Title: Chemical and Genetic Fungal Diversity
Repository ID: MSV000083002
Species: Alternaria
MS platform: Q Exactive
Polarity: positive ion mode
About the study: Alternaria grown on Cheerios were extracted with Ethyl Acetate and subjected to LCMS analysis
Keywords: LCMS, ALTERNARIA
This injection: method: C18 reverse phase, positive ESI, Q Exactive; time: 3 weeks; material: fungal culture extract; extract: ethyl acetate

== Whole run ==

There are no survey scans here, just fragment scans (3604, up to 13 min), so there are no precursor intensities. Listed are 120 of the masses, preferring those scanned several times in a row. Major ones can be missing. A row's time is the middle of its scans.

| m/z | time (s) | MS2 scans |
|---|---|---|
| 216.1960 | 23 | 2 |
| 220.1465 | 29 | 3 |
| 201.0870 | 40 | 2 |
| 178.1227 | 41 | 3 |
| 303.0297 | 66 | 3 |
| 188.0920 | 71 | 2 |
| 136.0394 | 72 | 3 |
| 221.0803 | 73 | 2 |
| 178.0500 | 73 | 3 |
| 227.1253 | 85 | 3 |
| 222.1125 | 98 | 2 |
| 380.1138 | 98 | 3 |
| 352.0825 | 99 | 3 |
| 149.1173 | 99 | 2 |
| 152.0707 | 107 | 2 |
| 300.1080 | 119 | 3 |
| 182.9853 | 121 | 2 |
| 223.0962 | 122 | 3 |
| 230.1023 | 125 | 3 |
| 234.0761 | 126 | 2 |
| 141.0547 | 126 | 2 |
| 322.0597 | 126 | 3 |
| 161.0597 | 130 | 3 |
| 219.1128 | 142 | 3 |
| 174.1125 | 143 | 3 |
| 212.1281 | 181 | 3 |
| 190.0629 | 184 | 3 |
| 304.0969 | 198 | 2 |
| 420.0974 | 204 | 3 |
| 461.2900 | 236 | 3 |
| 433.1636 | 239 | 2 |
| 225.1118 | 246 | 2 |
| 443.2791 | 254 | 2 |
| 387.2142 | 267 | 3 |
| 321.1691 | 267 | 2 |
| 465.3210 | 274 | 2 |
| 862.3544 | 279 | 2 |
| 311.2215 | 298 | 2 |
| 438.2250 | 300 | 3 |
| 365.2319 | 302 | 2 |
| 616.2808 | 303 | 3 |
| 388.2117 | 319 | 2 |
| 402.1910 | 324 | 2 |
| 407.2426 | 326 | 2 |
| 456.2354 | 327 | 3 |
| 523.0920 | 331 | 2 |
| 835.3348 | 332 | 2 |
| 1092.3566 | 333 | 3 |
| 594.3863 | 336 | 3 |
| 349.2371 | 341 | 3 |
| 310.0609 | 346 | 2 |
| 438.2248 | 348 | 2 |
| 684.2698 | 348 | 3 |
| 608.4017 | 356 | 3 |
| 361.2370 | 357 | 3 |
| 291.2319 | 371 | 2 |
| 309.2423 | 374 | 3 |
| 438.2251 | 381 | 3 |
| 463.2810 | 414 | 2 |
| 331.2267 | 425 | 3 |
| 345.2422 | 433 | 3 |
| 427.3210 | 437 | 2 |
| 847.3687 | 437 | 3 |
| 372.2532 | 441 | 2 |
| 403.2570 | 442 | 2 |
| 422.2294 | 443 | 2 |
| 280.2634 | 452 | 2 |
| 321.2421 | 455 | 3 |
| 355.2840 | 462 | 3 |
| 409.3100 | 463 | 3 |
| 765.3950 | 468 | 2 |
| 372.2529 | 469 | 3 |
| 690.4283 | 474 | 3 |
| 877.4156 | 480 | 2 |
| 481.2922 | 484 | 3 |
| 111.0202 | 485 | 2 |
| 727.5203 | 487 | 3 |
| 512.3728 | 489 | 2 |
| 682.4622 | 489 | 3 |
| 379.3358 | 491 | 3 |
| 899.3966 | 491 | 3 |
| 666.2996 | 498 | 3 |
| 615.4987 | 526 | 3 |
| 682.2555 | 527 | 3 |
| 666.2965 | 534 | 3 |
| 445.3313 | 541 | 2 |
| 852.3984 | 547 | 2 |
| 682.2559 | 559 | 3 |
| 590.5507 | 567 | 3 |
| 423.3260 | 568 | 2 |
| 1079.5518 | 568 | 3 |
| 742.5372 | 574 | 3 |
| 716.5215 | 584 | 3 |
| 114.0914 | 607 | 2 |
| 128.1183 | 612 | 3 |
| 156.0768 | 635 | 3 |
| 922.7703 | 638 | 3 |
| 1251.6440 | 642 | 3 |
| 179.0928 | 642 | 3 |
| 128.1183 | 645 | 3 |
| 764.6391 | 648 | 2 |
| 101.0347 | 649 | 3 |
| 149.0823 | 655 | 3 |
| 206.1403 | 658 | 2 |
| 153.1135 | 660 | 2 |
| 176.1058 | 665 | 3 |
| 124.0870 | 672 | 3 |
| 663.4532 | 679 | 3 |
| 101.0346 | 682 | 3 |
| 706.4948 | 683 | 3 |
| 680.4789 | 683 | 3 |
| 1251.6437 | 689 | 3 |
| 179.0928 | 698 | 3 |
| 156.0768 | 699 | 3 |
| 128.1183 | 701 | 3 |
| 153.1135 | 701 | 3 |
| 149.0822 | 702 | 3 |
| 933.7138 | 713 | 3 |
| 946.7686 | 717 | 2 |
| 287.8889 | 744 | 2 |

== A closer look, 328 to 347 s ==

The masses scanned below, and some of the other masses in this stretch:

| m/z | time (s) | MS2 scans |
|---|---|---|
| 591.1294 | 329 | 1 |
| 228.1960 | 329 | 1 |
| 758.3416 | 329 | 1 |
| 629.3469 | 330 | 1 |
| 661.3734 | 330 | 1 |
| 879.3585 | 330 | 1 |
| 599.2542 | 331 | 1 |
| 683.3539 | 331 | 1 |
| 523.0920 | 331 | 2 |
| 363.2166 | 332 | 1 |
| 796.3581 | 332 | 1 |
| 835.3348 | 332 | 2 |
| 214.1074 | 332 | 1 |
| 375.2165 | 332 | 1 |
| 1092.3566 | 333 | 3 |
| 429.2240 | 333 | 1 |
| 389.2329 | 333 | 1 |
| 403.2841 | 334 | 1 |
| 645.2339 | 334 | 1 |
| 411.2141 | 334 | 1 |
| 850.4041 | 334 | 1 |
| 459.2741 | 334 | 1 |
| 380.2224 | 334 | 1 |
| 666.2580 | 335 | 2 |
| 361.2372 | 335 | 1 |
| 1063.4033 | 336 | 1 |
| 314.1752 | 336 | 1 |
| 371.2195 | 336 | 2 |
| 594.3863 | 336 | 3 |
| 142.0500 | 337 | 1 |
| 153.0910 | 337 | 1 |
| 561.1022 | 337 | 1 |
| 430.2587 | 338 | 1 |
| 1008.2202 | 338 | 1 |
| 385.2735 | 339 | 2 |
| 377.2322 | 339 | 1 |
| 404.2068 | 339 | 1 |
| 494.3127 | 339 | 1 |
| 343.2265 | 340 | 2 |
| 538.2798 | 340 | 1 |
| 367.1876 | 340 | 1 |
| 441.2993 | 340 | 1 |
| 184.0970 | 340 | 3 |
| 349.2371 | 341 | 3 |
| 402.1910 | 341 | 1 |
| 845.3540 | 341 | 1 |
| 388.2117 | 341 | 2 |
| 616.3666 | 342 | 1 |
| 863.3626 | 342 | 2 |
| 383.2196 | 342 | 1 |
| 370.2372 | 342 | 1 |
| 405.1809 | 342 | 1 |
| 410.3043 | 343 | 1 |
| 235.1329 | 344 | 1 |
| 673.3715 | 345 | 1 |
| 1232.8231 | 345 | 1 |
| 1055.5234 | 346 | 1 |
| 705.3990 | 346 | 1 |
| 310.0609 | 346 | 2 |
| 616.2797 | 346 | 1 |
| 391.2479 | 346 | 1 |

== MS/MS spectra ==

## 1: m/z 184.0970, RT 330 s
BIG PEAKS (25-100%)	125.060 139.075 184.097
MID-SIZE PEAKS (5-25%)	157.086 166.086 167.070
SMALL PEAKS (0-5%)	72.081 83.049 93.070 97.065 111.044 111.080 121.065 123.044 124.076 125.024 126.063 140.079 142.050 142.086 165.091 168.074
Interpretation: Likely formula C9H13NO3 ([M+H]+, ion C9H14NO3+).
Possible structures for C9H13NO3 [M+H]+ (probability):
  3-Aipta, CC(=O)C1=C(O)C(C(C)C)NC1=O, p=0.15
  something else, p=0.85
Annotated peaks:
  72.081: C4H10N+
  83.049: C5H7O+
  93.070: C7H9+ loss of C2H5NO3
  97.065: C6H9O+ loss of C3H5NO2
  111.044: C6H7O2+ loss of C3H7NO
  111.080: C7H11O+ loss of C2H3NO2
  121.065: C8H9O+ loss of CH5NO2
  123.044: C7H7O2+ loss of C2H7NO
  124.076: C7H10NO+ loss of C2H4O2
  125.060: C7H9O2+ loss of C2H5NO
  139.075: C8H11O2+ loss of CH3NO
  142.050: C6H8NO3+ loss of C3H6
  142.086: C7H12NO2+ loss of C2H2O
  157.086: C8H13O3+ loss of HCN
  166.086: C9H12NO2+ loss of H2O
  167.070: C9H11O3+ loss of NH3
  184.097: C9H14NO3+ precursor

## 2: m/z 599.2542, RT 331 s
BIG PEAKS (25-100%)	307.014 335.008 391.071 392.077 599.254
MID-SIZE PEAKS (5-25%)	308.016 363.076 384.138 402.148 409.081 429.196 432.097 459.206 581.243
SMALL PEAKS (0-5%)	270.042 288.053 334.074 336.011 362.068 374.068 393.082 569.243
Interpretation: The ion is best explained as C28H33F2N8O5+.
Annotated peaks:
  362.068: C18H9FN5O3+
  391.071: C14H9F2N8O4+
  432.097: C18H14F2N6O5+•
  569.243: C27H31F2N8O4+ loss of CH2O
  581.243: C28H31F2N8O4+ loss of H2O
  599.254: C28H33F2N8O5+ precursor

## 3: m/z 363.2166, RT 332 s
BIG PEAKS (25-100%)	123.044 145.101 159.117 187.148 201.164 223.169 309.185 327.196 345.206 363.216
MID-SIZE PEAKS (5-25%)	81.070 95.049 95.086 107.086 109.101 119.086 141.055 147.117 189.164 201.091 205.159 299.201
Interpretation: Likely formula C21H30O5 ([M+H]+, ion C21H31O5+).
Annotated peaks:
  81.070: C6H9+
  95.049: C6H7O+
  95.086: C7H11+
  107.086: C8H11+
  109.101: C8H13+
  119.086: C9H11+
  123.044: C7H7O2+
  141.055: C7H9O3+
  145.101: C11H13+
  147.117: C11H15+
  159.117: C12H15+
  187.148: C14H19+
  189.164: C14H21+
  201.091: C13H13O2+
  201.164: C15H21+
  205.159: C14H21O+
  223.169: C14H23O2+
  299.201: C20H27O2+ loss of CH2O2 + H2O
  309.185: C21H25O2+ loss of 3 H2O
  327.196: C21H27O3+ loss of 2 H2O
  345.206: C21H29O4+ loss of H2O
  363.216: C21H31O5+ precursor

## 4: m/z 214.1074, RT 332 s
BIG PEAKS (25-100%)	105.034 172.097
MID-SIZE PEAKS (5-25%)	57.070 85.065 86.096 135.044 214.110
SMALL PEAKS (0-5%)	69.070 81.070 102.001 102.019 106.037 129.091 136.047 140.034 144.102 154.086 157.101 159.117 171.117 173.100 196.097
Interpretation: The ion is C10H16NO4+.
Annotated peaks:
  57.070: C4H9+
  85.065: C5H9O+
  86.096: C5H12N+
  105.034: C7H5O+
  135.044: C8H7O2+
  172.097: C8H14NO3+ loss of C2H2O

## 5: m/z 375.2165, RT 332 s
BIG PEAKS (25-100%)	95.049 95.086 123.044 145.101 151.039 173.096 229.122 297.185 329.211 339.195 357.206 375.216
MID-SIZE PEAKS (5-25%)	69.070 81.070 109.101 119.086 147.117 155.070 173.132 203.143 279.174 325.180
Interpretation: The ion is C22H31O5+.
Annotated peaks:
  69.070: C5H9+
  81.070: C6H9+
  95.049: C6H7O+
  95.086: C7H11+
  109.101: C8H13+
  119.086: C9H11+
  123.044: C7H7O2+
  145.101: C11H13+
  147.117: C11H15+
  151.039: C8H7O3+
  155.070: C8H11O3+
  173.096: C12H13O+
  173.132: C13H17+
  203.143: C14H19O+
  229.122: C15H17O2+
  279.174: C20H23O+
  297.185: C20H25O2+ loss of C2H6O3
  325.180: C21H25O3+
  329.211: C21H29O3+ loss of CH2O2
  339.195: C22H27O3+ loss of 2 H2O
  357.206: C22H29O4+ loss of H2O
  375.216: C22H31O5+ precursor

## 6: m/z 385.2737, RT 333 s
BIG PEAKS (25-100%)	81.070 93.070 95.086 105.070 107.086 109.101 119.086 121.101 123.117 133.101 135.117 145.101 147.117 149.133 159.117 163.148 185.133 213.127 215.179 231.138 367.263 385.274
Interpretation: The ion is C25H37O3+.
Annotated peaks:
  81.070: C6H9+
  93.070: C7H9+
  95.086: C7H11+
  105.070: C8H9+
  107.086: C8H11+
  109.101: C8H13+
  119.086: C9H11+
  121.101: C9H13+
  123.117: C9H15+
  133.101: C10H13+
  135.117: C10H15+
  145.101: C11H13+
  147.117: C11H15+
  149.133: C11H17+
  159.117: C12H15+
  163.148: C12H19+
  185.133: C14H17+
  213.127: C15H17O+
  215.179: C16H23+
  231.138: C15H19O2+
  367.263: C25H35O2+ loss of H2O
  385.274: C25H37O3+ precursor

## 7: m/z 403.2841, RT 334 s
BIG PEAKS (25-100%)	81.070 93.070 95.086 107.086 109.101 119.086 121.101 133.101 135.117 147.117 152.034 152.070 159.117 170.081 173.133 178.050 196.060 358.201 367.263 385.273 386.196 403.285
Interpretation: The ion is C25H39O4+.
Annotated peaks:
  81.070: C6H9+
  93.070: C7H9+
  95.086: C7H11+
  107.086: C8H11+
  109.101: C8H13+
  119.086: C9H11+
  121.101: C9H13+
  133.101: C10H13+
  135.117: C10H15+
  147.117: C11H15+
  159.117: C12H15+
  173.133: C13H17+
  367.263: C25H35O2+ loss of 2 H2O
  385.273: C25H37O3+ loss of H2O
  403.285: C25H39O4+ precursor

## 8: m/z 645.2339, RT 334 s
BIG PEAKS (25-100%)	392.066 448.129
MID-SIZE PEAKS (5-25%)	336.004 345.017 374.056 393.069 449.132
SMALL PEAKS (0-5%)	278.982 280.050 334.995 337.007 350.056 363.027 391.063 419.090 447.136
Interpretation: Best ion formula, uncertain: C33H39O13+. What was isolated is the M+2 isotope of that ion.

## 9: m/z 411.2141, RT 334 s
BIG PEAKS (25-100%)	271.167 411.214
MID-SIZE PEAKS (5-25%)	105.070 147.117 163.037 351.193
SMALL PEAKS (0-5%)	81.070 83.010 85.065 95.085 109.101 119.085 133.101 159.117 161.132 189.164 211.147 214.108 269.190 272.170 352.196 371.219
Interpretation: Likely formula C23H32O5 ([M+Na]+, ion C23H32NaO5+).
Annotated peaks:
  81.070: C6H9+
  83.010: C2H4NaO2+
  95.085: C7H11+
  105.070: C8H9+
  109.101: C8H13+
  119.085: C9H11+
  147.117: C11H15+
  163.037: C7H8NaO3+
  189.164: C14H21+
  269.190: C19H25O+
  271.167: C16H24NaO2+
  351.193: C21H28NaO3+ loss of C2H4O2
  411.214: C23H32NaO5+ precursor

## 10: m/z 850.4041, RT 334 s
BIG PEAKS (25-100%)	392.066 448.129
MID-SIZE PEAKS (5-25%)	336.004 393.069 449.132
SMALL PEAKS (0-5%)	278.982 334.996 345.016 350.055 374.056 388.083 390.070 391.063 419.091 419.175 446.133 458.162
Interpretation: Best ion formula, uncertain: C46H60NO14+. Another ion of the same compound would help confirm this.

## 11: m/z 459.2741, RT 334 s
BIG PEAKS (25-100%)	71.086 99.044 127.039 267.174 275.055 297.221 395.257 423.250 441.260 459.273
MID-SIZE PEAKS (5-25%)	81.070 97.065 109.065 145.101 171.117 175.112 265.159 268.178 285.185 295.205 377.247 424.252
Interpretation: Best ion formula, uncertain: C27H39O6+.
Annotated peaks:
  71.086: C5H11+
  81.070: C6H9+
  97.065: C6H9O+
  99.044: C5H7O2+
  109.065: C7H9O+
  127.039: C6H7O3+
  145.101: C11H13+
  171.117: C13H15+
  175.112: C12H15O+
  265.159: C19H21O+
  267.174: C19H23O+
  275.055: C14H11O6+
  285.185: C19H25O2+
  295.205: C21H27O+
  297.221: C21H29O+
  377.247: C26H33O2+
  395.257: C26H35O3+ loss of CH2O2 + H2O
  459.273: C27H39O6+ precursor

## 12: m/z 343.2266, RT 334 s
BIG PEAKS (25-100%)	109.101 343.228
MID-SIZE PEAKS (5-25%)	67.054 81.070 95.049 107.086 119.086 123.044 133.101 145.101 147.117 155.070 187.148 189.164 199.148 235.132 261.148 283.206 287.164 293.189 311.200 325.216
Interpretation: The ion is C22H31O3+.
Annotated peaks:
  67.054: C5H7+
  81.070: C6H9+
  95.049: C6H7O+
  107.086: C8H11+
  109.101: C8H13+
  119.086: C9H11+
  123.044: C7H7O2+
  133.101: C10H13+
  145.101: C11H13+
  147.117: C11H15+
  155.070: C8H11O3+
  187.148: C14H19+
  189.164: C14H21+
  199.148: C15H19+
  235.132: C14H19O3+
  261.148: C16H21O3+ loss of C6H10
  283.206: C20H27O+ loss of C2H4O2
  287.164: C18H23O3+ loss of C4H8
  293.189: C21H25O+
  311.200: C21H27O2+ loss of CH4O
  325.216: C22H29O2+ loss of H2O
  343.228: C22H31O3+ precursor

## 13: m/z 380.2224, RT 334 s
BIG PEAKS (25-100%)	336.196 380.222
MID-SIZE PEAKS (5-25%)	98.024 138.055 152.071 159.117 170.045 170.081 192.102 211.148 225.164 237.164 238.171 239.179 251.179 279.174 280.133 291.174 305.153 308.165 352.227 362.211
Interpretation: The ion is C24H30NO3+.
Annotated peaks:
  98.024: C4H4NO2+
  138.055: C7H8NO2+
  152.071: C8H10NO2+
  159.117: C12H15+
  170.081: C8H12NO3+
  192.102: C11H14NO2+
  211.148: C16H19+
  225.164: C17H21+
  237.164: C18H21+
  238.171: C18H22+•
  239.179: C18H23+
  251.179: C19H23+
  279.174: C20H23O+
  280.133: C18H18NO2+
  291.174: C21H23O+ loss of C3H7NO2
  305.153: C21H21O2+ loss of C3H9NO
  308.165: C20H22NO2+ loss of C4H8O
  336.196: C22H26NO2+ loss of C2H4O
  352.227: C23H30NO2+ loss of CO
  362.211: C24H28NO2+ loss of H2O
  380.222: C24H30NO3+ precursor

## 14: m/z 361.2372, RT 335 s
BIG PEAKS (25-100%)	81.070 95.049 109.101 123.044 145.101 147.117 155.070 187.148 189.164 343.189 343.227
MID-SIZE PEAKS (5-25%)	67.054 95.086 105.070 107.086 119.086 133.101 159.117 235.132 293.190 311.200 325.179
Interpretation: The ion is C22H33O4+.
Annotated peaks:
  67.054: C5H7+
  81.070: C6H9+
  95.049: C6H7O+
  95.086: C7H11+
  105.070: C8H9+
  107.086: C8H11+
  109.101: C8H13+
  119.086: C9H11+
  123.044: C7H7O2+
  133.101: C10H13+
  145.101: C11H13+
  147.117: C11H15+
  155.070: C8H11O3+
  159.117: C12H15+
  187.148: C14H19+
  189.164: C14H21+
  235.132: C14H19O3+
  293.190: C21H25O+
  311.200: C21H27O2+
  343.227: C22H31O3+ loss of H2O

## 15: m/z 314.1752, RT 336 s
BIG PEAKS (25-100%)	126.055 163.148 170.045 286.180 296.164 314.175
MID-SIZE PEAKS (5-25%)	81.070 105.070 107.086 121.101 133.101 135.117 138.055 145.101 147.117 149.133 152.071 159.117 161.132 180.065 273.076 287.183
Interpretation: The ion is C19H24NO3+.
Annotated peaks:
  81.070: C6H9+
  105.070: C8H9+
  107.086: C8H11+
  121.101: C9H13+
  126.055: C6H8NO2+
  133.101: C10H13+
  135.117: C10H15+
  138.055: C7H8NO2+
  145.101: C11H13+
  147.117: C11H15+
  149.133: C11H17+
  152.071: C8H10NO2+
  159.117: C12H15+
  161.132: C12H17+
  163.148: C12H19+
  180.065: C9H10NO3+
  286.180: C18H24NO2+ loss of CO
  296.164: C19H22NO2+ loss of H2O
  314.175: C19H24NO3+ precursor

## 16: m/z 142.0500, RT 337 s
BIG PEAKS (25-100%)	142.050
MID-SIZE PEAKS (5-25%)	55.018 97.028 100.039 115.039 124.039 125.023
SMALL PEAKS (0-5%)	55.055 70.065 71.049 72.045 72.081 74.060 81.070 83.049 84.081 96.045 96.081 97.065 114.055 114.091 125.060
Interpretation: The ion is C6H8NO3+.
Annotated peaks:
  55.018: C3H3O+ loss of C3H5NO2
  55.055: C4H7+ loss of C2HNO3
  70.065: C4H8N+ loss of C2O3
  71.049: C4H7O+ loss of C2HNO2
  72.045: C3H6NO+ loss of C3H2O2
  83.049: C5H7O+ loss of CHNO2
  96.045: C5H6NO+ loss of CH2O2
  97.028: C5H5O2+ loss of CH3NO
  100.039: C4H6NO2+ loss of C2H2O
  114.055: C5H8NO2+ loss of CO
  115.039: C5H7O3+ loss of HCN
  124.039: C6H6NO2+ loss of H2O
  125.023: C6H5O3+ loss of NH3
  142.050: C6H8NO3+ precursor

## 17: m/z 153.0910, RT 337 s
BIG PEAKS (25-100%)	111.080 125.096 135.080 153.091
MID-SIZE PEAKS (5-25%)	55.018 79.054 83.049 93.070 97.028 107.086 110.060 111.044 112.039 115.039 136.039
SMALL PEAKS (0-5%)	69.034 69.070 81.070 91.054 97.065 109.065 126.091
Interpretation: The ion is C9H13O2+.
Annotated peaks:
  55.018: C3H3O+ loss of C6H10O
  69.034: C4H5O+ loss of C5H8O
  69.070: C5H9+ loss of C4H4O2
  79.054: C6H7+ loss of C3H6O2
  81.070: C6H9+ loss of C3H4O2
  83.049: C5H7O+ loss of C4H6O
  91.054: C7H7+ loss of C2H6O2
  93.070: C7H9+ loss of C2H4O2
  97.028: C5H5O2+ loss of C4H8
  97.065: C6H9O+ loss of C3H4O
  107.086: C8H11+ loss of CH2O2
  109.065: C7H9O+ loss of C2H4O
  111.044: C6H7O2+ loss of C3H6
  111.080: C7H11O+ loss of C2H2O
  125.096: C8H13O+ loss of CO
  135.080: C9H11O+ loss of H2O
  153.091: C9H13O2+ precursor

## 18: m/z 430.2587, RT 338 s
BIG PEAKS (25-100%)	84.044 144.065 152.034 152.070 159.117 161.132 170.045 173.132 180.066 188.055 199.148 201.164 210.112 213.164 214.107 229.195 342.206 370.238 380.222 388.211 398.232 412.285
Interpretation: Likely formula C25H35NO5 ([M+H]+, ion C25H36NO5+).
Annotated peaks:
  84.044: C4H6NO+
  144.065: C6H10NO3+
  152.034: C7H6NO3+
  152.070: C8H10NO2+
  159.117: C12H15+
  161.132: C12H17+
  170.045: C7H8NO4+
  173.132: C13H17+
  180.066: C9H10NO3+
  188.055: C7H10NO5+
  199.148: C15H19+
  201.164: C15H21+
  210.112: C11H16NO3+
  213.164: C16H21+
  214.107: C10H16NO4+
  229.195: C17H25+
  342.206: C21H28NO3+ loss of C4H8O2
  370.238: C23H32NO3+ loss of C2H4O2
  380.222: C24H30NO3+
  388.211: C22H30NO5+ loss of C3H6
  398.232: C24H32NO4+ loss of CH4O

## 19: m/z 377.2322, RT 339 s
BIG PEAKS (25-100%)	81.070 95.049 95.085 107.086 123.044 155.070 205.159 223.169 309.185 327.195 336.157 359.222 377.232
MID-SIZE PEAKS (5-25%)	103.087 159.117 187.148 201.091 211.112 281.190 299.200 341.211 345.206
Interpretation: Likely formula C22H32O5 ([M+H]+, ion C22H33O5+).
Annotated peaks:
  81.070: C6H9+
  95.049: C6H7O+
  95.085: C7H11+
  107.086: C8H11+
  123.044: C7H7O2+
  155.070: C8H11O3+
  159.117: C12H15+
  187.148: C14H19+
  201.091: C13H13O2+
  205.159: C14H21O+
  223.169: C14H23O2+
  281.190: C20H25O+
  299.200: C20H27O2+ loss of C2H6O3
  309.185: C21H25O2+
  327.195: C21H27O3+
  341.211: C22H29O3+ loss of 2 H2O
  345.206: C21H29O4+ loss of CH4O
  359.222: C22H31O4+ loss of H2O
  377.232: C22H33O5+ precursor

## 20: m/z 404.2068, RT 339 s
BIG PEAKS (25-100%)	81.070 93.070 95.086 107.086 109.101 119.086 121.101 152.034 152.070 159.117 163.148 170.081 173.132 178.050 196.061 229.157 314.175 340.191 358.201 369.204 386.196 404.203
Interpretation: Likely formula C22H29NO6 ([M+H]+, ion C22H30NO6+).
Annotated peaks:
  81.070: C6H9+
  93.070: C7H9+
  95.086: C7H11+
  107.086: C8H11+
  109.101: C8H13+
  119.086: C9H11+
  121.101: C9H13+
  152.034: C7H6NO3+
  152.070: C8H10NO2+
  159.117: C12H15+
  163.148: C12H19+
  170.081: C8H12NO3+
  173.132: C13H17+
  178.050: C9H8NO3+
  196.061: C9H10NO4+
  314.175: C19H24NO3+ loss of C3H6O3
  340.191: C21H26NO3+ loss of CH2O2 + H2O
  358.201: C21H28NO4+ loss of CH2O2
  386.196: C22H28NO5+ loss of H2O
  404.203: C22H30NO6+ precursor

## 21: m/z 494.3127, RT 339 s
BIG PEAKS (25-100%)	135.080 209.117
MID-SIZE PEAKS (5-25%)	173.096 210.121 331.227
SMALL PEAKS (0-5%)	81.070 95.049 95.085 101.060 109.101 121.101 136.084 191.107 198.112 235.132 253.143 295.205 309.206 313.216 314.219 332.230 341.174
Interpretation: Likely CCCCOCCOCC(O)COc1ccc(C(C)(C)c2ccc(OCC(O)CO)cc2)cc1 (C27H40O7, [M+NH4]+). Likely class: Benzene and substituted derivatives.
Possible structures for C27H40O7 [M+NH4]+ (probability):
  CCCCOCCOCC(O)COc1ccc(C(C)(C)c2ccc(OCC(O)CO)cc2)cc1, p=0.77
  something else, p=0.23
Annotated peaks:
  135.080: C9H11O+
  173.096: C12H13O+
  209.117: C12H17O3+ (piece *C(C)(C)c1ccc(OCC(O)CO)cc1)
  309.206: C18H29O4+
  331.227: C21H31O3+

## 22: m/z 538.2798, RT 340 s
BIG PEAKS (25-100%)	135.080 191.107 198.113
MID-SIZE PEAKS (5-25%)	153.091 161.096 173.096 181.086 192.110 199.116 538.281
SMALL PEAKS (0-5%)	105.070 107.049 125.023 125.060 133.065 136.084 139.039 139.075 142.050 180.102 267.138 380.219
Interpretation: Candidate ion formulas, none certain: C31H40NO7+ 0.78. Assuming C31H40NO7+: peaks explained: 198.113 C10H16NO3+, 191.107 C12H15O2+, 181.086 C10H13O3+, 173.096 C12H13O+, 161.096 C11H13O+, 153.091 C9H13O2+, 135.080 C9H11O+, 107.049 C7H7O+.

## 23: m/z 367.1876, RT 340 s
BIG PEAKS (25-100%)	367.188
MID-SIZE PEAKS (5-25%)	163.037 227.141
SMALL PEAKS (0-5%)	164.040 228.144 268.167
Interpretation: Likely formula C21H28O4 ([M+Na]+, ion C21H28NaO4+).
Possible structures for C21H28O4 [M+Na]+ (probability):
  CC1CC(=O)C2=C(O1)OC1(C)CCC3C(C)(C)C=CC(=O)C3(C)C1C2, p=0.16
  CC1CC2=C(CC3C(C)(CCC4C(C)(C)C=CC(=O)C43C)O2)C(=O)O1, p=0.09
  CC(C=O)=CCCC(C)C1=CCC2(C)OC3=C(CC12)C(=O)CCC3O, p=0.05
  something else, p=0.70
Annotated peaks:
  163.037: C7H8NaO3+
  227.141: C14H20NaO+
  367.188: C21H28NaO4+ precursor

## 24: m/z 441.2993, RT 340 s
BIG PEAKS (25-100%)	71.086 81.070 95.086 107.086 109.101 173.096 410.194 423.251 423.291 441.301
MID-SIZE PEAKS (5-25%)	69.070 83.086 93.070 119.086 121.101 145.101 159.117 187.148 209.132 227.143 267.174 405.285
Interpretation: The ion is C28H41O4+.
Annotated peaks:
  69.070: C5H9+
  71.086: C5H11+
  81.070: C6H9+
  83.086: C6H11+
  93.070: C7H9+
  95.086: C7H11+
  107.086: C8H11+
  109.101: C8H13+
  119.086: C9H11+
  121.101: C9H13+
  145.101: C11H13+
  159.117: C12H15+
  173.096: C12H13O+
  187.148: C14H19+
  209.132: C16H17+
  227.143: C16H19O+
  267.174: C19H23O+
  423.291: C28H39O3+ loss of H2O
  441.301: C28H41O4+ precursor

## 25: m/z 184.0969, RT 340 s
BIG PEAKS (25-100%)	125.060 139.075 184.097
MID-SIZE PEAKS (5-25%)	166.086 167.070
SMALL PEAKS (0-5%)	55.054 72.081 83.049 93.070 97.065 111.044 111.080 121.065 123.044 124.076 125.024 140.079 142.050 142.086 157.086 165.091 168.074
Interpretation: Likely formula C9H13NO3 ([M+H]+, ion C9H14NO3+).
Possible structures for C9H13NO3 [M+H]+ (probability):
  3-Aipta, CC(=O)C1=C(O)C(C(C)C)NC1=O, p=0.15
  something else, p=0.85
Annotated peaks:
  72.081: C4H10N+
  83.049: C5H7O+
  93.070: C7H9+ loss of C2H5NO3
  97.065: C6H9O+ loss of C3H5NO2
  111.044: C6H7O2+ loss of C3H7NO
  111.080: C7H11O+ loss of C2H3NO2
  121.065: C8H9O+ loss of CH5NO2
  123.044: C7H7O2+ loss of C2H7NO
  124.076: C7H10NO+ loss of C2H4O2
  125.060: C7H9O2+ loss of C2H5NO
  139.075: C8H11O2+ loss of CH3NO
  142.050: C6H8NO3+ loss of C3H6
  142.086: C7H12NO2+ loss of C2H2O
  157.086: C8H13O3+ loss of HCN
  166.086: C9H12NO2+ loss of H2O
  167.070: C9H11O3+ loss of NH3
  184.097: C9H14NO3+ precursor

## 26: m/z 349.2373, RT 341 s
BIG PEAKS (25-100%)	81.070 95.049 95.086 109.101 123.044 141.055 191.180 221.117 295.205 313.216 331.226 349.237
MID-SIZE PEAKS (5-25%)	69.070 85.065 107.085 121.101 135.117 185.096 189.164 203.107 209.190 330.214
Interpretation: The ion is C21H33O4+.
Annotated peaks:
  69.070: C5H9+
  81.070: C6H9+
  85.065: C5H9O+
  95.049: C6H7O+
  95.086: C7H11+
  107.085: C8H11+
  109.101: C8H13+
  121.101: C9H13+
  123.044: C7H7O2+
  135.117: C10H15+
  141.055: C7H9O3+
  185.096: C13H13O+
  189.164: C14H21+
  191.180: C14H23+
  203.107: C13H15O2+
  209.190: C14H25O+
  221.117: C13H17O3+
  295.205: C21H27O+ loss of 3 H2O
  313.216: C21H29O2+ loss of 2 H2O
  331.226: C21H31O3+ loss of H2O
  349.237: C21H33O4+ precursor

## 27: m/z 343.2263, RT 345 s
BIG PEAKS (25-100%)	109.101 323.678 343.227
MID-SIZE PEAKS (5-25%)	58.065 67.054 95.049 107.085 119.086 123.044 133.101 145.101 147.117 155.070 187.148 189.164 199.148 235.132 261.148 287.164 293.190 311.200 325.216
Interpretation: The ion is C22H31O3+.
Annotated peaks:
  67.054: C5H7+
  95.049: C6H7O+
  107.085: C8H11+
  109.101: C8H13+
  119.086: C9H11+
  123.044: C7H7O2+
  133.101: C10H13+
  145.101: C11H13+
  147.117: C11H15+
  155.070: C8H11O3+
  187.148: C14H19+
  189.164: C14H21+
  199.148: C15H19+
  235.132: C14H19O3+
  261.148: C16H21O3+ loss of C6H10
  287.164: C18H23O3+ loss of C4H8
  293.190: C21H25O+
  311.200: C21H27O2+ loss of CH4O
  325.216: C22H29O2+ loss of H2O
  343.227: C22H31O3+ precursor

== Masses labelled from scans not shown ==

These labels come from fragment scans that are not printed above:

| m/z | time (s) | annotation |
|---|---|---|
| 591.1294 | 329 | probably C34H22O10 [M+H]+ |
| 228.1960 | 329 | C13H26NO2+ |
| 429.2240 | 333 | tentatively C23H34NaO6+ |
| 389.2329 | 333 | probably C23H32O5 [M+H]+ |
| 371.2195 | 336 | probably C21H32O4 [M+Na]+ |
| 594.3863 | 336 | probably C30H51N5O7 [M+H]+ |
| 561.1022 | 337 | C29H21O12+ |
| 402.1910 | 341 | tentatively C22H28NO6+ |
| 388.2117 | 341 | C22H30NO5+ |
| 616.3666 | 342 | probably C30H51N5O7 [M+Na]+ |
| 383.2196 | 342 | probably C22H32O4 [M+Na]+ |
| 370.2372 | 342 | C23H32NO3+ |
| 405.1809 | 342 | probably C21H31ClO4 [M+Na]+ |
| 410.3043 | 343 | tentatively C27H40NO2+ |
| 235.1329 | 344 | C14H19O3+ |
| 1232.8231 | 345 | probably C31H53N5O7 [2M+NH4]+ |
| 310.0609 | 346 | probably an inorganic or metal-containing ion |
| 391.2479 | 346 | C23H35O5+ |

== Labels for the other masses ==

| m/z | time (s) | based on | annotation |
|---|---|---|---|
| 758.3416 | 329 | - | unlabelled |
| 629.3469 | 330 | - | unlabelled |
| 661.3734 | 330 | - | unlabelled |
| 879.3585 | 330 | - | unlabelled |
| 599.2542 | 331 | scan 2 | C28H33F2N8O5+ |
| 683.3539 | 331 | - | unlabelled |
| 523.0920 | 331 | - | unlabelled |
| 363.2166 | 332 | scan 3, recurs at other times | probably C21H30O5 [M+H]+ (perhaps background, or a peak's tail) |
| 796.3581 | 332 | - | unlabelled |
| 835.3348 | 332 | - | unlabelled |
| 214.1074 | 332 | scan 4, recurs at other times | C10H16NO4+ (perhaps background, or a peak's tail) |
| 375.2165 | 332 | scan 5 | C22H31O5+ |
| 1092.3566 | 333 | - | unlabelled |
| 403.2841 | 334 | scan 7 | C25H39O4+ |
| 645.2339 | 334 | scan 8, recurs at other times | perhaps an isotope peak of C33H39O13+ (perhaps background, or a peak's tail) |
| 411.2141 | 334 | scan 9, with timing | probably [M+Na]+ of the molecule that gives 389.2329 (C23H32O5) |
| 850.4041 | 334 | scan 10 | tentatively C46H60NO14+ |
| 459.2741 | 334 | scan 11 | tentatively C27H39O6+ |
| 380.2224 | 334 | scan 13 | C24H30NO3+ |
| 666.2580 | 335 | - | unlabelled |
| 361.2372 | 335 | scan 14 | C22H33O4+ |
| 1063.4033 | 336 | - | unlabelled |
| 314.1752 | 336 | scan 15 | C19H24NO3+ |
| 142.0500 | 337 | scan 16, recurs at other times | C6H8NO3+ (perhaps background, or a peak's tail) |
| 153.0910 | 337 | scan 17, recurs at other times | C9H13O2+ (perhaps background, or a peak's tail) |
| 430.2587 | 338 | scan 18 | probably C25H35NO5 [M+H]+ |
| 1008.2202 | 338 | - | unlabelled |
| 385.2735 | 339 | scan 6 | C25H37O3+ |
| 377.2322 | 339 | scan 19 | probably C22H32O5 [M+H]+ |
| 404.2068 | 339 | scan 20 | probably C22H29NO6 [M+H]+ |
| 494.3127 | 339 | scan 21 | likely CCCCOCCOCC(O)COc1ccc(C(C)(C)c2ccc(OCC(O)CO)cc2)cc1, C27H40O7 [M+NH4]+, usually a lab contaminant |
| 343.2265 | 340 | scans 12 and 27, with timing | probably [M+H-H2O]+ of the molecule that gives 383.2196 (C22H32O4) |
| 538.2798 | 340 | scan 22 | unlabelled |
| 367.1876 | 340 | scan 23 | probably C21H28O4 [M+Na]+ |
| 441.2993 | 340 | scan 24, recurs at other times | C28H41O4+ (perhaps background, or a peak's tail) |
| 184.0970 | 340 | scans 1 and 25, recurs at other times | probably C9H13NO3 [M+H]+ (perhaps background, or a peak's tail) |
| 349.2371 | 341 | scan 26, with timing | probably [M+H]+ of the molecule that gives 371.2195 (C21H32O4) |
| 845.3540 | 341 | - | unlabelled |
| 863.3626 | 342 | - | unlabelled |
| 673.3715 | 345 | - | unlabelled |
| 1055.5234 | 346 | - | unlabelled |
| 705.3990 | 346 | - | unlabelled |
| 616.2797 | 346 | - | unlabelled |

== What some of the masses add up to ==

- At 333 s, 2 masses probably come from one molecule, C23H32O5: 389.2329 [M+H]+ and 411.2141 [M+Na]+.
- At 336 s, 2 masses probably come from one molecule, C21H32O4: 371.2195 [M+Na]+ and 349.2371 [M+H]+.
- At 342 s, 2 masses probably come from one molecule, C22H32O4: 383.2196 [M+Na]+ and 343.2265 [M+H-H2O]+.